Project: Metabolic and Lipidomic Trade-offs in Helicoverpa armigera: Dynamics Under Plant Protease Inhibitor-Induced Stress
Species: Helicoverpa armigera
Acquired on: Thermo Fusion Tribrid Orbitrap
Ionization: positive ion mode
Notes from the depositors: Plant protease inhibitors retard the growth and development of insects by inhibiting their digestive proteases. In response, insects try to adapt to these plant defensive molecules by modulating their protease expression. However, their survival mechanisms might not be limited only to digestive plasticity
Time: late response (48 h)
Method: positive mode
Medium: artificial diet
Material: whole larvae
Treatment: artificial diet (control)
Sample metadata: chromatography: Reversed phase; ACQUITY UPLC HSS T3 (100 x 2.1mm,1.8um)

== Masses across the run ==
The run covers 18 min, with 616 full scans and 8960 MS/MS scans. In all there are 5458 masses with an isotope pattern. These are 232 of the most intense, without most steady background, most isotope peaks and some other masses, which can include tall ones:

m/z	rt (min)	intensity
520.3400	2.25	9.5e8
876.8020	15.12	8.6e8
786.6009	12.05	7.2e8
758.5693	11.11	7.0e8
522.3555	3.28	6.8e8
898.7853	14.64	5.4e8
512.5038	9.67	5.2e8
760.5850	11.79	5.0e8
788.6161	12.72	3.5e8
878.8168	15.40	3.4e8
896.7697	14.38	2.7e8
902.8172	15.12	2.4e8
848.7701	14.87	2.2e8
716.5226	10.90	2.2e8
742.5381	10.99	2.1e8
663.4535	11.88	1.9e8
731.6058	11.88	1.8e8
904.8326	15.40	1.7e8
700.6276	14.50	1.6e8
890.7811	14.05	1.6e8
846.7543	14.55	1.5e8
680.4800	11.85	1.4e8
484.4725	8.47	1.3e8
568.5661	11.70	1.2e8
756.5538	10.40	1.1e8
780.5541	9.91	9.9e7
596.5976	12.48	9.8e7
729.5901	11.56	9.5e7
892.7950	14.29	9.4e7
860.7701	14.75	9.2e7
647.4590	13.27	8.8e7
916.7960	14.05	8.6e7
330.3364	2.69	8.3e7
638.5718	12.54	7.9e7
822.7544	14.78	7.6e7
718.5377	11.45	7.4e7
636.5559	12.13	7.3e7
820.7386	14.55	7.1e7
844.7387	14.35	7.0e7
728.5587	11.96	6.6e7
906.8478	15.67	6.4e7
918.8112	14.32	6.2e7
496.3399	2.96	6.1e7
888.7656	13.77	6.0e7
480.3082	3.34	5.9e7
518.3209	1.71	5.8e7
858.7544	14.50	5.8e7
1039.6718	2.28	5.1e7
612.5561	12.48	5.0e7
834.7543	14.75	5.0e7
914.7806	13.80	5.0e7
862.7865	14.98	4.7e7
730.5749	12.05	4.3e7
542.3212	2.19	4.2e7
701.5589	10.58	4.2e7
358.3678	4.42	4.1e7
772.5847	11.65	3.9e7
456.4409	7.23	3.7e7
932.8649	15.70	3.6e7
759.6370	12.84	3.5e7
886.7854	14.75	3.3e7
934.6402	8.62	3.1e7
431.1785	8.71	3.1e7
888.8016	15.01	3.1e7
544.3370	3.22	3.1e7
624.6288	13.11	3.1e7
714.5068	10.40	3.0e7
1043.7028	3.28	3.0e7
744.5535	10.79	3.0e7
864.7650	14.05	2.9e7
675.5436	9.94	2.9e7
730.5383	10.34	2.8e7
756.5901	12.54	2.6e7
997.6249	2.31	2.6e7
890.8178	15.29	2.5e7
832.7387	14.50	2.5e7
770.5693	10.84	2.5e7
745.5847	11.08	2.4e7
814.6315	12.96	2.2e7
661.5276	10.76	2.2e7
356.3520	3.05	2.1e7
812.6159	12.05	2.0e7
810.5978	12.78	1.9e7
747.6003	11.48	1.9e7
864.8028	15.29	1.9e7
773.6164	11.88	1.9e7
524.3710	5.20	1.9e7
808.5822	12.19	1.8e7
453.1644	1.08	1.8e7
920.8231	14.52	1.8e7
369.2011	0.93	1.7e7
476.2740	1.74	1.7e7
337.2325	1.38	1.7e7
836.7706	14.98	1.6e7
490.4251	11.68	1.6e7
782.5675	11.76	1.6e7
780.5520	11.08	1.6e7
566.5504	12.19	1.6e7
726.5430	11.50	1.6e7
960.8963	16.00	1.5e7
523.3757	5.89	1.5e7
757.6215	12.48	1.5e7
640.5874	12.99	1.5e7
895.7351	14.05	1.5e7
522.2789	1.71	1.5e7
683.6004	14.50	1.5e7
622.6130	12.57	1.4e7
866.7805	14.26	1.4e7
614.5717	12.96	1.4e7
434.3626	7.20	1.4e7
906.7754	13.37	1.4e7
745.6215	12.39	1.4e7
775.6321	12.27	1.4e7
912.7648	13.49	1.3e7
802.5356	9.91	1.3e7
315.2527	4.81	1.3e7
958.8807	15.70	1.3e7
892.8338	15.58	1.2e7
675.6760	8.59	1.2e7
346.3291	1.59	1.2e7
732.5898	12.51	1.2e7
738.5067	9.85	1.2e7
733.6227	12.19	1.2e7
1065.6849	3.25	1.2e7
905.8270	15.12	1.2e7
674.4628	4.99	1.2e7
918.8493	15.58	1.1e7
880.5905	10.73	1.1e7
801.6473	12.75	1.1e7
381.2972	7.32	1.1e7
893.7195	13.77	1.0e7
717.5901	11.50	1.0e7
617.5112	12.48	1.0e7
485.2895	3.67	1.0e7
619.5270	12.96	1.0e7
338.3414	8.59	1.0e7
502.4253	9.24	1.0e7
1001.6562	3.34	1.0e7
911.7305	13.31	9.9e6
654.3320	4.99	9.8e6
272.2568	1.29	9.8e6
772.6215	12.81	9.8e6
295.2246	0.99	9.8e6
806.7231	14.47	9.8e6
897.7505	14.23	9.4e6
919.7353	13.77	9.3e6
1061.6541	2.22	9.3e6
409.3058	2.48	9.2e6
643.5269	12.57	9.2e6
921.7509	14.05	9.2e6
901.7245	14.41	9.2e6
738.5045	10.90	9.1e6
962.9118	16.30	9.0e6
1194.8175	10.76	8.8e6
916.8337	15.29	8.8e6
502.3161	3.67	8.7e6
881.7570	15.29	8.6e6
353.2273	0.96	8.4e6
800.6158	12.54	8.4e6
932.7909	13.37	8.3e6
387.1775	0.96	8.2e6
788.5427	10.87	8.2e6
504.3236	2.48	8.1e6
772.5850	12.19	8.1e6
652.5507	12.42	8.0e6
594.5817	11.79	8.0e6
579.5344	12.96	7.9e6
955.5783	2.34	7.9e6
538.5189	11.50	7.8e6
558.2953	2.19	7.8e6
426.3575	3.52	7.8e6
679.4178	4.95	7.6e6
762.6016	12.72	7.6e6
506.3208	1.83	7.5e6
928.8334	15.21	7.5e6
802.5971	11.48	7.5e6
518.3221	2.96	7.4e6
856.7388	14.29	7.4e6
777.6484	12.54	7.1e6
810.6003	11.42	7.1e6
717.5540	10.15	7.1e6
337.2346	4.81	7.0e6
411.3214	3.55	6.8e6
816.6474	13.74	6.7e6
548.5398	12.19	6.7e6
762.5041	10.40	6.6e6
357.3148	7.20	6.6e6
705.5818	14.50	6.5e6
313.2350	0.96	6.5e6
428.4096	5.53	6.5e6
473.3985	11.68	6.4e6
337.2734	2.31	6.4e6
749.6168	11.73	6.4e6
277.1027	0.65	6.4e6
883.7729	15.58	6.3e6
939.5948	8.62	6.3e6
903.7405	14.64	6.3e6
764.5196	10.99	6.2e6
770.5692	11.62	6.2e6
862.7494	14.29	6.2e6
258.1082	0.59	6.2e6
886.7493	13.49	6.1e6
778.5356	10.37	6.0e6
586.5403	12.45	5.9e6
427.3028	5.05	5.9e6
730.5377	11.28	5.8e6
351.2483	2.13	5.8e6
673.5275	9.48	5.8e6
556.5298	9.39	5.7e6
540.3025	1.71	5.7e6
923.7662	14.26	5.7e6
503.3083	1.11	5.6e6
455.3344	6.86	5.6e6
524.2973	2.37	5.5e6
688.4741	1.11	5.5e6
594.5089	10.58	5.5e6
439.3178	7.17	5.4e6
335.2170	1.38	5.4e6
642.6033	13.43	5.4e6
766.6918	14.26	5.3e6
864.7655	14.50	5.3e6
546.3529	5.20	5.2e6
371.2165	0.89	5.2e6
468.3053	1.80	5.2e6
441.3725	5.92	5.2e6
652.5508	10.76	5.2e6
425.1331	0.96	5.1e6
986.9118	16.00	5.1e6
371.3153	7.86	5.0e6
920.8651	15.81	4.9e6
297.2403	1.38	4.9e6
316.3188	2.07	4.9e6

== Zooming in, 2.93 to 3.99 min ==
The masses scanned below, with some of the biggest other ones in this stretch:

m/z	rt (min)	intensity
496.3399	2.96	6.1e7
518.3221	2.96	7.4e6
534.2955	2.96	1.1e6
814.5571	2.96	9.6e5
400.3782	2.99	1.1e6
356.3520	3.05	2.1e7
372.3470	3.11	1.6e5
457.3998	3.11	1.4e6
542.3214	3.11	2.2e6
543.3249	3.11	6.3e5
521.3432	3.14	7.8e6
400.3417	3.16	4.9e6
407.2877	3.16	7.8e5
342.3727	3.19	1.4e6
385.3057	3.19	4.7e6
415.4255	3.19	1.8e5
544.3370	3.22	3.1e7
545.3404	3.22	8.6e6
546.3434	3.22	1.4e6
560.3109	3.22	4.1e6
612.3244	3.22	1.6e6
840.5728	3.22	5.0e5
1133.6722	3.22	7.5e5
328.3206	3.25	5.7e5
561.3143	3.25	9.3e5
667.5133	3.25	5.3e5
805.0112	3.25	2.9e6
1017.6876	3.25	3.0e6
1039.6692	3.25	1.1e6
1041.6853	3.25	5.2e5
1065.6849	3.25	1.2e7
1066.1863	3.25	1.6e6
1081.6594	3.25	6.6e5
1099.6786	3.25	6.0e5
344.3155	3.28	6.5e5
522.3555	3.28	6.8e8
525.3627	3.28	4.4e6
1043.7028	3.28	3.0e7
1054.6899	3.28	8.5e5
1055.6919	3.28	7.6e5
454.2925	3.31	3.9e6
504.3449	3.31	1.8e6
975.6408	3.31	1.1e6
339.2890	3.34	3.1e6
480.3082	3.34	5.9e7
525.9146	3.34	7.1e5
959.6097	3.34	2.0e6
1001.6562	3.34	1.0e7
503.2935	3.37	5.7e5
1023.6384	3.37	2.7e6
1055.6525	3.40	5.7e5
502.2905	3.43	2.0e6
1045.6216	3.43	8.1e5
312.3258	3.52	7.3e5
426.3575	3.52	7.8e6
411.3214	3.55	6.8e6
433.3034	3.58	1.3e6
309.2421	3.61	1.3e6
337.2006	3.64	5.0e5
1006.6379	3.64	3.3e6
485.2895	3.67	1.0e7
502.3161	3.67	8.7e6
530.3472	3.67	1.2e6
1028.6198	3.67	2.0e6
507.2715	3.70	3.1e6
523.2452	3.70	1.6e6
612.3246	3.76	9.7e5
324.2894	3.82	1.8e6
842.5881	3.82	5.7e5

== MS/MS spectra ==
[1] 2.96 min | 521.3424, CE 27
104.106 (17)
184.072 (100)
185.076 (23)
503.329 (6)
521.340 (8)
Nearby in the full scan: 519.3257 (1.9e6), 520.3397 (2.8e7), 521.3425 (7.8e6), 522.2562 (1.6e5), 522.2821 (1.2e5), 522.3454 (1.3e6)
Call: Probably LPC 18:2, C26H50NO7P, as [M+H]+. The selected precursor is its M+1 isotope peak. Confidence 0.81.

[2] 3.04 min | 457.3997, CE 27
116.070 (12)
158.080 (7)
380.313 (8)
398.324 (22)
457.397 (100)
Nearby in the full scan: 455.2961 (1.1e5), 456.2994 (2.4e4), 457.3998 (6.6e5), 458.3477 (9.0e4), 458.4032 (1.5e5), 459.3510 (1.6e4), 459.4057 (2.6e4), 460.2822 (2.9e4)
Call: Ion formula C26H53N2O4+; adduct and structure open. Confidence 0.99.

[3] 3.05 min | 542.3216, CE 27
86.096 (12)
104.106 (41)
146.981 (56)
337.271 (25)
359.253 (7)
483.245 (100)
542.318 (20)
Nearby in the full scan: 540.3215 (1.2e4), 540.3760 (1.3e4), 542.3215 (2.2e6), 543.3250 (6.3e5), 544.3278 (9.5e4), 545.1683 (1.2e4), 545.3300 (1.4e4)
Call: Mass differences fit C3H9N to 483.245. Likely formula C26H50NO7P ([M+Na]+, ion C26H50NNaO7P+). Confidence 0.97. Likely class: Glycerophospholipids.

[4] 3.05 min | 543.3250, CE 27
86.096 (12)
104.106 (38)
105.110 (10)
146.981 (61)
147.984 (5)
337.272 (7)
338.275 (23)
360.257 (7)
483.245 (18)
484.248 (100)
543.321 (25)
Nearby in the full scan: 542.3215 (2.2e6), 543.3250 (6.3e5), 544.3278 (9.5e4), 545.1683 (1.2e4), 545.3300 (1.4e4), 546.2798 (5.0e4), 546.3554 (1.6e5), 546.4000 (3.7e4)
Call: Mass differences fit C3H9N to 484.248. Ion formula C26H50NNaO7P+; adduct and structure open. Confidence 0.97. Likely class: Glycerophospholipids. The selected precursor is its M+1 isotope peak.

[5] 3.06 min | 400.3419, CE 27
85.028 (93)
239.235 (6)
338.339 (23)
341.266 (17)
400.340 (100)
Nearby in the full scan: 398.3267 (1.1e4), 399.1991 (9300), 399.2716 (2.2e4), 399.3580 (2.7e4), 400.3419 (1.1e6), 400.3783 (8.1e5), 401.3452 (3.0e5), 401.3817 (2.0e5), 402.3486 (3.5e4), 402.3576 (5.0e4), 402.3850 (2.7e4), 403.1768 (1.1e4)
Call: [M+H]+ of CAR 16:0, C23H45NO4 (rule-based lipid annotation).

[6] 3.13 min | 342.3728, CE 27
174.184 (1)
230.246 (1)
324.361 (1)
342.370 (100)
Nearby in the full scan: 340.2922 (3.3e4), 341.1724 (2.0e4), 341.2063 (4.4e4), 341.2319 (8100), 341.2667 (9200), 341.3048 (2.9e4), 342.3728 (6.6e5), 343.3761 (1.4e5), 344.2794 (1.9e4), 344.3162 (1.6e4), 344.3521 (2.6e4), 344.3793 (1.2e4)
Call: Ion formula C22H48NO+; adduct and structure open. Confidence 0.97.

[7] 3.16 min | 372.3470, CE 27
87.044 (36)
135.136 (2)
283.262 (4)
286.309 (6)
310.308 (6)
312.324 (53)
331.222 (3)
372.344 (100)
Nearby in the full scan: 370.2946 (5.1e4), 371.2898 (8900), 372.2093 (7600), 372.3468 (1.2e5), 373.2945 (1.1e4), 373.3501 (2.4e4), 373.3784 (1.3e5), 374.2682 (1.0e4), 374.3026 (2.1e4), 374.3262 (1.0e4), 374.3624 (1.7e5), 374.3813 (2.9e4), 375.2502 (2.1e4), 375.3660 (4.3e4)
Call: Ion formula C22H46NO3+; adduct and structure open. Confidence 0.95.
Structure candidates for C22H45NO3 [M+H]+, most likely first: CCCCCCCCCCCCCCCCN(CCO)CCOC(C)=O (in silico) 0.12; other 0.88

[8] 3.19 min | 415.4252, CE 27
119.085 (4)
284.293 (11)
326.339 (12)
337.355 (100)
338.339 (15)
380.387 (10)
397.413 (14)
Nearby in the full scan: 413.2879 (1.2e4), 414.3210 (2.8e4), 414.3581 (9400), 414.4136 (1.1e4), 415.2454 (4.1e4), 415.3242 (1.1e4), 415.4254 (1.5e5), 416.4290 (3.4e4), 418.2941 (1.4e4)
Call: Mass differences fit H2O to 397.413. Tentative formulas, best first: C25H55N2O2+ 0.82. Top candidate: [M+H]+ of C25H54N2O2. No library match.

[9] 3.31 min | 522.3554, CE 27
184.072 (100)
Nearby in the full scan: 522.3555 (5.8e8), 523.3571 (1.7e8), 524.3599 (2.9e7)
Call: Ion formula C26H53NO7P+; adduct and structure open. Confidence 1.00. Likely class: Glycerophospholipids.

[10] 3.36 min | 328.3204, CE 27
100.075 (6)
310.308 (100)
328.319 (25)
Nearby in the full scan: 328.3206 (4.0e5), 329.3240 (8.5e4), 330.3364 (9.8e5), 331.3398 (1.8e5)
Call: Likely formula C20H41NO2 ([M+H]+, ion C20H42NO2+). Confidence 0.96.

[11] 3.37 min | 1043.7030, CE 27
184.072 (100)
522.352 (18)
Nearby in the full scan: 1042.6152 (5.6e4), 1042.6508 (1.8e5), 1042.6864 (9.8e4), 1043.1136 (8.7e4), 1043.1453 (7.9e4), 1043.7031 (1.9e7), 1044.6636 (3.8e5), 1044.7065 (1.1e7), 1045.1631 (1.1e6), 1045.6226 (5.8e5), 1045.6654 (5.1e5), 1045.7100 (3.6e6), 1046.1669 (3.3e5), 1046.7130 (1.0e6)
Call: Appears at about the same time as scan 9, and together they fit one molecule, C26H52NO7P, as [M+H]+ there and [2M+H]+ here. That would make the ion C52H105N2O14P2+.

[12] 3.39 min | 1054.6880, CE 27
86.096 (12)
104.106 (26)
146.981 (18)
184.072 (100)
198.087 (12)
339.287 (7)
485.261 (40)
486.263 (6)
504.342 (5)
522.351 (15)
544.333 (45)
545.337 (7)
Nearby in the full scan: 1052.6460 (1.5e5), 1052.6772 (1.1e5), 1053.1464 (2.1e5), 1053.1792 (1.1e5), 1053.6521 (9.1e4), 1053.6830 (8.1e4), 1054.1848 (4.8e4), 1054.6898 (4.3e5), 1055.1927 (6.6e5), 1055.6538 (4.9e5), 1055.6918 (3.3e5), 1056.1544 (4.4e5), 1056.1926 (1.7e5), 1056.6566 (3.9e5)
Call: By mass alone: 104.106 C5H14NO+, 86.096 C5H12N+. No formula scored well. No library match. The spectrum may be mixed.

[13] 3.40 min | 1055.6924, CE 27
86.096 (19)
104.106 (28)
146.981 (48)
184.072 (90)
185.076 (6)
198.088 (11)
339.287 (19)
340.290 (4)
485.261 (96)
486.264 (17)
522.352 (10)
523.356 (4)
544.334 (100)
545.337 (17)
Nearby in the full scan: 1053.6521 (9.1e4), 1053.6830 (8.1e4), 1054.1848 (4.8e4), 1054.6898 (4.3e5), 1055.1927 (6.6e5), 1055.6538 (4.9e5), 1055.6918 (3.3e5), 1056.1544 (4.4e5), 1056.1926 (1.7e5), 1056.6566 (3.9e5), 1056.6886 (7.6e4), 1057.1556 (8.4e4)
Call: By mass alone: 104.106 C5H14NO+, 86.096 C5H12N+. No formula scored well. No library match. The spectrum may be mixed.

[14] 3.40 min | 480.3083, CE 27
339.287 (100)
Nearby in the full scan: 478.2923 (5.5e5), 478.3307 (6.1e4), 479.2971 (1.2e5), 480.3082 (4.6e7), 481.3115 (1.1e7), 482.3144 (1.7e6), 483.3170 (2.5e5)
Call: Level 3: LPE 18:1 | C23H46NO7P | [M+H]+.

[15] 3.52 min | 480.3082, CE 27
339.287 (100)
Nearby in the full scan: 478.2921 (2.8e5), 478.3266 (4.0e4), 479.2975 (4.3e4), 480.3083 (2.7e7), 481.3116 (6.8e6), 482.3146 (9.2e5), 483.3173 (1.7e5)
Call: Lipid: LPE 18:1 (C23H46NO7P, [M+H]+). Double-bond position and branching are not determined.

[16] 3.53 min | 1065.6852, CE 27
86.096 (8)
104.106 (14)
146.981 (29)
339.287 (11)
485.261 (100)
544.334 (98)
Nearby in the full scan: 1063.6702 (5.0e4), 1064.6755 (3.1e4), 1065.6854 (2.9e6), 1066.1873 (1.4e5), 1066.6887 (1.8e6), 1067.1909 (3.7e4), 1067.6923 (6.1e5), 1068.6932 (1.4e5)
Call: This mass peaks at the same time as that of scan 9, and together they fit one molecule, C26H52NO7P, as [M+H]+ there and [2M+Na]+ here. That would make the ion C52H104N2NaO14P2+.

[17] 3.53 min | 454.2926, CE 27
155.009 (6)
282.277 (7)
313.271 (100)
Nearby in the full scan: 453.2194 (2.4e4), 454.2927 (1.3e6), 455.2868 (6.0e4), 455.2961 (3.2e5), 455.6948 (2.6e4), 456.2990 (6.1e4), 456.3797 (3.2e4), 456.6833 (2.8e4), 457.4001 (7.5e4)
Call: LPE 16:0, C21H44NO7P, [M+H]+; lysophosphatidylethanolamine by its class-specific fragments. The spectrum gives chain length, not branching or attachment site.

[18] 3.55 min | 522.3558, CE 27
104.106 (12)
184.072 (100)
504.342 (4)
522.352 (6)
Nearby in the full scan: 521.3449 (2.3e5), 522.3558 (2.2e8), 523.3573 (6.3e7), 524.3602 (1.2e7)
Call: Ion formula C26H53NO7P+; adduct and structure open. Confidence 1.00.

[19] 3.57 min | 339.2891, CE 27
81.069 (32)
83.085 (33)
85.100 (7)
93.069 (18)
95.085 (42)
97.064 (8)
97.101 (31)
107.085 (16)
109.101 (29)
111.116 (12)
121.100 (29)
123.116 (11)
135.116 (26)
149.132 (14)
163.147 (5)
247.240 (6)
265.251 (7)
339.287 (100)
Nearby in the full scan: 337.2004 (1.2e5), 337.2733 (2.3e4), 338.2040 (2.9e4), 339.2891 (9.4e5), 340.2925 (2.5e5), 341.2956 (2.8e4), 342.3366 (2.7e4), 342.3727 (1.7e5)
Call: Ion formula C21H39O3+; adduct and structure open. Confidence 1.00. Likely class: Glycerolipids.

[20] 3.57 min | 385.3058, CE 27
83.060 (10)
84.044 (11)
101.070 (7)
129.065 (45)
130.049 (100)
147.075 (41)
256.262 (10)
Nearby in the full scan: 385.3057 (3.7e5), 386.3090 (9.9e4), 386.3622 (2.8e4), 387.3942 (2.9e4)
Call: Level 2: Gln-C16:0 | C21H40N2O4 | [M+H]+ | CCCCCCCCCCCCCCCC(=O)NC(CCC(N)=O)C(=O)O The spectrum does not place double bonds or branches.

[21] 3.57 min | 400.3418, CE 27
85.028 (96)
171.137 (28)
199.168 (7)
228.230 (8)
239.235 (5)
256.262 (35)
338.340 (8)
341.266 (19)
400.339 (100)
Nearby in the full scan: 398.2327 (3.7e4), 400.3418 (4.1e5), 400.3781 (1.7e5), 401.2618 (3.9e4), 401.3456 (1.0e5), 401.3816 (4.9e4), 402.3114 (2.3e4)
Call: Level 3: CAR 16:0 | C23H45NO4 | [M+H]+. Branching and the place of the chain on the backbone are not determined.

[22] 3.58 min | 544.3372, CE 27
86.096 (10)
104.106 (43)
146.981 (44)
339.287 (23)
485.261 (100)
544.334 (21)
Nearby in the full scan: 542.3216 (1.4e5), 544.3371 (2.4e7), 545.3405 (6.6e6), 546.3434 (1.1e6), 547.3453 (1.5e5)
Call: This mass peaks at the same time as that of scan 9, and together they fit one molecule, C26H52NO7P, as [M+H]+ there and [M+Na]+ here. That would make the ion C26H52NNaO7P+.

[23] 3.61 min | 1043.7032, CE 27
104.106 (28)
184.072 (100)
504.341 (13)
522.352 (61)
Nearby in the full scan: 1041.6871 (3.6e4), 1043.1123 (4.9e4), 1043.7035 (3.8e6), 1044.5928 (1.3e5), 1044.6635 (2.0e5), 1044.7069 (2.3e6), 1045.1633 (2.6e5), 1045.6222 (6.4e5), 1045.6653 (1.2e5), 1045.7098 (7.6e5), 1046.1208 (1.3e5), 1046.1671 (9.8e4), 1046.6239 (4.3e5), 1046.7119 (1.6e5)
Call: This mass peaks at the same time as that of scan 9, and together they fit one molecule, C26H52NO7P, as [M+H]+ there and [2M+H]+ here. The ion is then C52H105N2O14P2+.

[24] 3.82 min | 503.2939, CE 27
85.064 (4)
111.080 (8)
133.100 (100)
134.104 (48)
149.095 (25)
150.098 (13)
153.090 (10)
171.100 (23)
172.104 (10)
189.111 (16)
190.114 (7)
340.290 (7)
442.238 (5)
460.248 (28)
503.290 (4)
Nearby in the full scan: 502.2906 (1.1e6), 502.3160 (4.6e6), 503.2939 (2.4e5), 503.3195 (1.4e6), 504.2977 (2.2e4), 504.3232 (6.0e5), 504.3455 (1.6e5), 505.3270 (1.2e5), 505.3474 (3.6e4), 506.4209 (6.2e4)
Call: Probably LPE 18:1, C23H46NO7P, as [M+Na]+. The selected precursor is its M+1 isotope peak. Confidence 0.75. The spectrum may be mixed.

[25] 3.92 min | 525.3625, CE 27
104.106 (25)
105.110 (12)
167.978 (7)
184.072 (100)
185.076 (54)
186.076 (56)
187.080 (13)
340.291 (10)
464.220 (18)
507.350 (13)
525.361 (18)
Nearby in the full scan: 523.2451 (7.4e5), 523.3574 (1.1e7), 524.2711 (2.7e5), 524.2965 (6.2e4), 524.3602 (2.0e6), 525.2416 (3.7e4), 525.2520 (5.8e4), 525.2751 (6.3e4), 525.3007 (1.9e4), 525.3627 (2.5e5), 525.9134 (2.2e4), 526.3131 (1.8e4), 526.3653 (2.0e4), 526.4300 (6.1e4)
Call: Mass differences fit H2O to 507.350. By mass alone: 104.106 C5H14NO+. No formula scored well. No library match.

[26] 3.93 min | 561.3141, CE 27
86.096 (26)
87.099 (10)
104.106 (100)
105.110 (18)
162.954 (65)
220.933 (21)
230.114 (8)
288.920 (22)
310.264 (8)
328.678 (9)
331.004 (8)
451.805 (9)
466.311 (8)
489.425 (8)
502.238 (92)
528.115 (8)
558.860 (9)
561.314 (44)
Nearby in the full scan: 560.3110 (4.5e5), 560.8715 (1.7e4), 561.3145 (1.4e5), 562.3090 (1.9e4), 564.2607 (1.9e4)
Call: Mass differences fit C3H9N to 502.238. Probably LPC 18:1, C26H52NO7P, as [M+K]+. The selected precursor is its M+1 isotope peak. Confidence 0.70.

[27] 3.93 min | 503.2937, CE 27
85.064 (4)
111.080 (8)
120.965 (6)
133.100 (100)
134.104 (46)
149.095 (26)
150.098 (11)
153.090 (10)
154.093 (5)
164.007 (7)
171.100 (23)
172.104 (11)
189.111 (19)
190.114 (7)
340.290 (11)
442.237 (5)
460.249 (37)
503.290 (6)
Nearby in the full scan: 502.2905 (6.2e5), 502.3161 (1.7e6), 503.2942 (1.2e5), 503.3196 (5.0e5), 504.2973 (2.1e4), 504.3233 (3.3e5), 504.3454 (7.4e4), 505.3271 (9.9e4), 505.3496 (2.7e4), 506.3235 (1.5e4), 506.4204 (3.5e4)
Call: Probably LPE 18:1, C23H46NO7P, as [M+Na]+. The selected precursor is its M+1 isotope peak. Confidence 0.75. The spectrum may be mixed.

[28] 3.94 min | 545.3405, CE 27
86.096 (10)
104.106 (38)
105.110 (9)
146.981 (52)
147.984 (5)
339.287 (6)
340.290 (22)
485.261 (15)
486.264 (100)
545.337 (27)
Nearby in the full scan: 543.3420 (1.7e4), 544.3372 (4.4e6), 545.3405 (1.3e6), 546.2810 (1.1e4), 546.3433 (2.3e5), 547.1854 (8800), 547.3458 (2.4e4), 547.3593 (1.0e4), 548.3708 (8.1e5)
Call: Mass differences fit C3H9N to 486.264. Ion formula C26H52NNaO7P+; adduct and structure open. The selected precursor is its M+1 isotope peak.

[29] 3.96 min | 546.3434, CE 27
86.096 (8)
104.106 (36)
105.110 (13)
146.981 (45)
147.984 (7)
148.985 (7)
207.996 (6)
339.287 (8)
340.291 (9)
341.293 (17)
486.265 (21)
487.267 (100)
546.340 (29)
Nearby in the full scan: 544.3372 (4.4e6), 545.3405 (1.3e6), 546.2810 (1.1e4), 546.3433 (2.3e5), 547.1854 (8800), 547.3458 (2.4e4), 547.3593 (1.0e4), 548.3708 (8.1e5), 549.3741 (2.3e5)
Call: Mass differences fit C3H9N to 487.267. Best ion formula, uncertain: C26H52NNaO7P+. The selected precursor is its M+2 isotope peak.

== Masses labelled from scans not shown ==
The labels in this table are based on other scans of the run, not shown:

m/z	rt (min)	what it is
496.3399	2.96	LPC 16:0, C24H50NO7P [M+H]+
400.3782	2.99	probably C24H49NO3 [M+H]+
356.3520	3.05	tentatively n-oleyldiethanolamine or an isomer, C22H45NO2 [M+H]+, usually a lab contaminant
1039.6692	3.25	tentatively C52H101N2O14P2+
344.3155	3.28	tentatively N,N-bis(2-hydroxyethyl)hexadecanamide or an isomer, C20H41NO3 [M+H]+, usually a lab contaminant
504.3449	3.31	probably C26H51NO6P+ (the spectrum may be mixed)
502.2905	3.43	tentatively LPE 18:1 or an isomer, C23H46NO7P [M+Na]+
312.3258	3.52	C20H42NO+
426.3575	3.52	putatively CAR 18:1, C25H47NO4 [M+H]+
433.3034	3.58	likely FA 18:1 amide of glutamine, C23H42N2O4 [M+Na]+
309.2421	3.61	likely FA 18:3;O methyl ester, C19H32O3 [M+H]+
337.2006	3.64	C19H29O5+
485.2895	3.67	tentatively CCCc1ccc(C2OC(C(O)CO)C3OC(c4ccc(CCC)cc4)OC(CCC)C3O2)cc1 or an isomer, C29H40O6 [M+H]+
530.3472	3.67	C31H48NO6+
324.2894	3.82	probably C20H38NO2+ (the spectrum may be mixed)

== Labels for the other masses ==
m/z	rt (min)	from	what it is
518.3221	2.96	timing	probably [M+Na]+ of the molecule that gives 496.3399 (LPC 16:0)
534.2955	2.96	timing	probably [M+K]+ of the molecule that gives 496.3399 (LPC 16:0)
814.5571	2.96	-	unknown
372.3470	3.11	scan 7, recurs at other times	C22H46NO3+ (perhaps background, or a peak's tail)
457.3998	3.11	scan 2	C26H53N2O4+
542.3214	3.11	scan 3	probably C26H50NO7P [M+Na]+
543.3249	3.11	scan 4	perhaps an isotope peak of C26H50NNaO7P+
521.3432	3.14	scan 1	perhaps an isotope peak of C26H51NO7P+
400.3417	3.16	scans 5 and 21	CAR 16:0, C23H45NO4 [M+H]+
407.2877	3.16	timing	probably [M+Na]+ of the molecule that gives 385.3057 (putatively Gln-C16:0 or an isomer)
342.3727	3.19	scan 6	C22H48NO+
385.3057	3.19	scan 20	putatively Gln-C16:0 or an isomer, C21H40N2O4 [M+H]+
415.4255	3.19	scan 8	unknown
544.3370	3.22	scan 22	probably C26H52NO7P [M+Na]+
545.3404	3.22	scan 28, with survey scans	probably an isotope peak of 544.3370
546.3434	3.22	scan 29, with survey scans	probably an isotope peak of 544.3370
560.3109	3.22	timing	probably [M+K]+ of the molecule that gives 544.3370 (C26H52NO7P)
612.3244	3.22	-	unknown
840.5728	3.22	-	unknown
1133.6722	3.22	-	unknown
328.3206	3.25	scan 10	probably C20H41NO2 [M+H]+
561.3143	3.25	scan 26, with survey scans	probably an isotope peak of 560.3109
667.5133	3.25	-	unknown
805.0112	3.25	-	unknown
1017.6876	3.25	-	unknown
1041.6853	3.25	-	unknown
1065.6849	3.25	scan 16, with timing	probably [2M+Na]+ of the molecule that gives 544.3370 (C26H52NO7P)
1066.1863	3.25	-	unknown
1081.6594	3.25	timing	probably [2M+K]+ of the molecule that gives 544.3370 (C26H52NO7P)
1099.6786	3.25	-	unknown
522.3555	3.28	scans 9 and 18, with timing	probably [M+H]+ of the molecule that gives 544.3370 (C26H52NO7P)
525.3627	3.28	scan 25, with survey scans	probably an isotope peak of 522.3555
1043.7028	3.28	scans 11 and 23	C52H105N2O14P2+
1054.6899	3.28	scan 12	unknown
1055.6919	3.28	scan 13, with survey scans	probably an isotope peak of 1054.6899
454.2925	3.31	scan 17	LPE 16:0, C21H44NO7P [M+H]+
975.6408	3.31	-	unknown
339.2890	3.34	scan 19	C21H39O3+
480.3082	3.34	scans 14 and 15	LPE 18:1, C23H46NO7P [M+H]+
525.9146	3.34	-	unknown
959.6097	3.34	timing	probably [2M+H]+ of the molecule that gives 480.3082 (LPE 18:1)
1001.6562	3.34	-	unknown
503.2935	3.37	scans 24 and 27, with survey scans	probably an isotope peak of 502.2905
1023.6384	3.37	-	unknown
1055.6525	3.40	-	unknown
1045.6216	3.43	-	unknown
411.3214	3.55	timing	probably [M+H]+ of the molecule that gives 433.3034 (likely FA 18:1 amide of glutamine)
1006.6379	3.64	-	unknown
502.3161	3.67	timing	probably [M+NH4]+ of the molecule that gives 485.2895 (C29H40O6)
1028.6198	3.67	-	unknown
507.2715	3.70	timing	probably [M+Na]+ of the molecule that gives 485.2895 (C29H40O6)
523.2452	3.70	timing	probably [M+K]+ of the molecule that gives 485.2895 (C29H40O6)
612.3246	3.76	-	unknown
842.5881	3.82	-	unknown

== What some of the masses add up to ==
- At 2.96 min, 3 masses probably come from one molecule, LPC 16:0 (C24H50NO7P): 496.3399 [M+H]+, 518.3221 [M+Na]+ and 534.2955 [M+K]+.
- At 3.19 min, 2 masses probably come from one molecule, putatively Gln-C16:0 or an isomer (C21H40N2O4): 385.3057 [M+H]+ and 407.2877 [M+Na]+.
- At 3.22 min, 5 masses probably come from one molecule, C26H52NO7P: 544.3370 [M+Na]+, 522.3555 [M+H]+, 560.3109 [M+K]+, 1065.6849 [2M+Na]+ and 1081.6594 [2M+K]+.
- At 3.34 min, 2 masses probably come from one molecule, LPE 18:1 (C23H46NO7P): 480.3082 [M+H]+ and 959.6097 [2M+H]+.
- At 3.58 min, 2 masses probably come from one molecule, likely FA 18:1 amide of glutamine (C23H42N2O4): 433.3034 [M+Na]+ and 411.3214 [M+H]+.
- At 3.67 min, 4 masses probably come from one molecule, tentatively CCCc1ccc(C2OC(C(O)CO)C3OC(c4ccc(CCC)cc4)OC(CCC)C3O2)cc1 or an isomer (C29H40O6): 485.2895 [M+H]+, 507.2715 [M+Na]+, 502.3161 [M+NH4]+ and 523.2452 [M+K]+.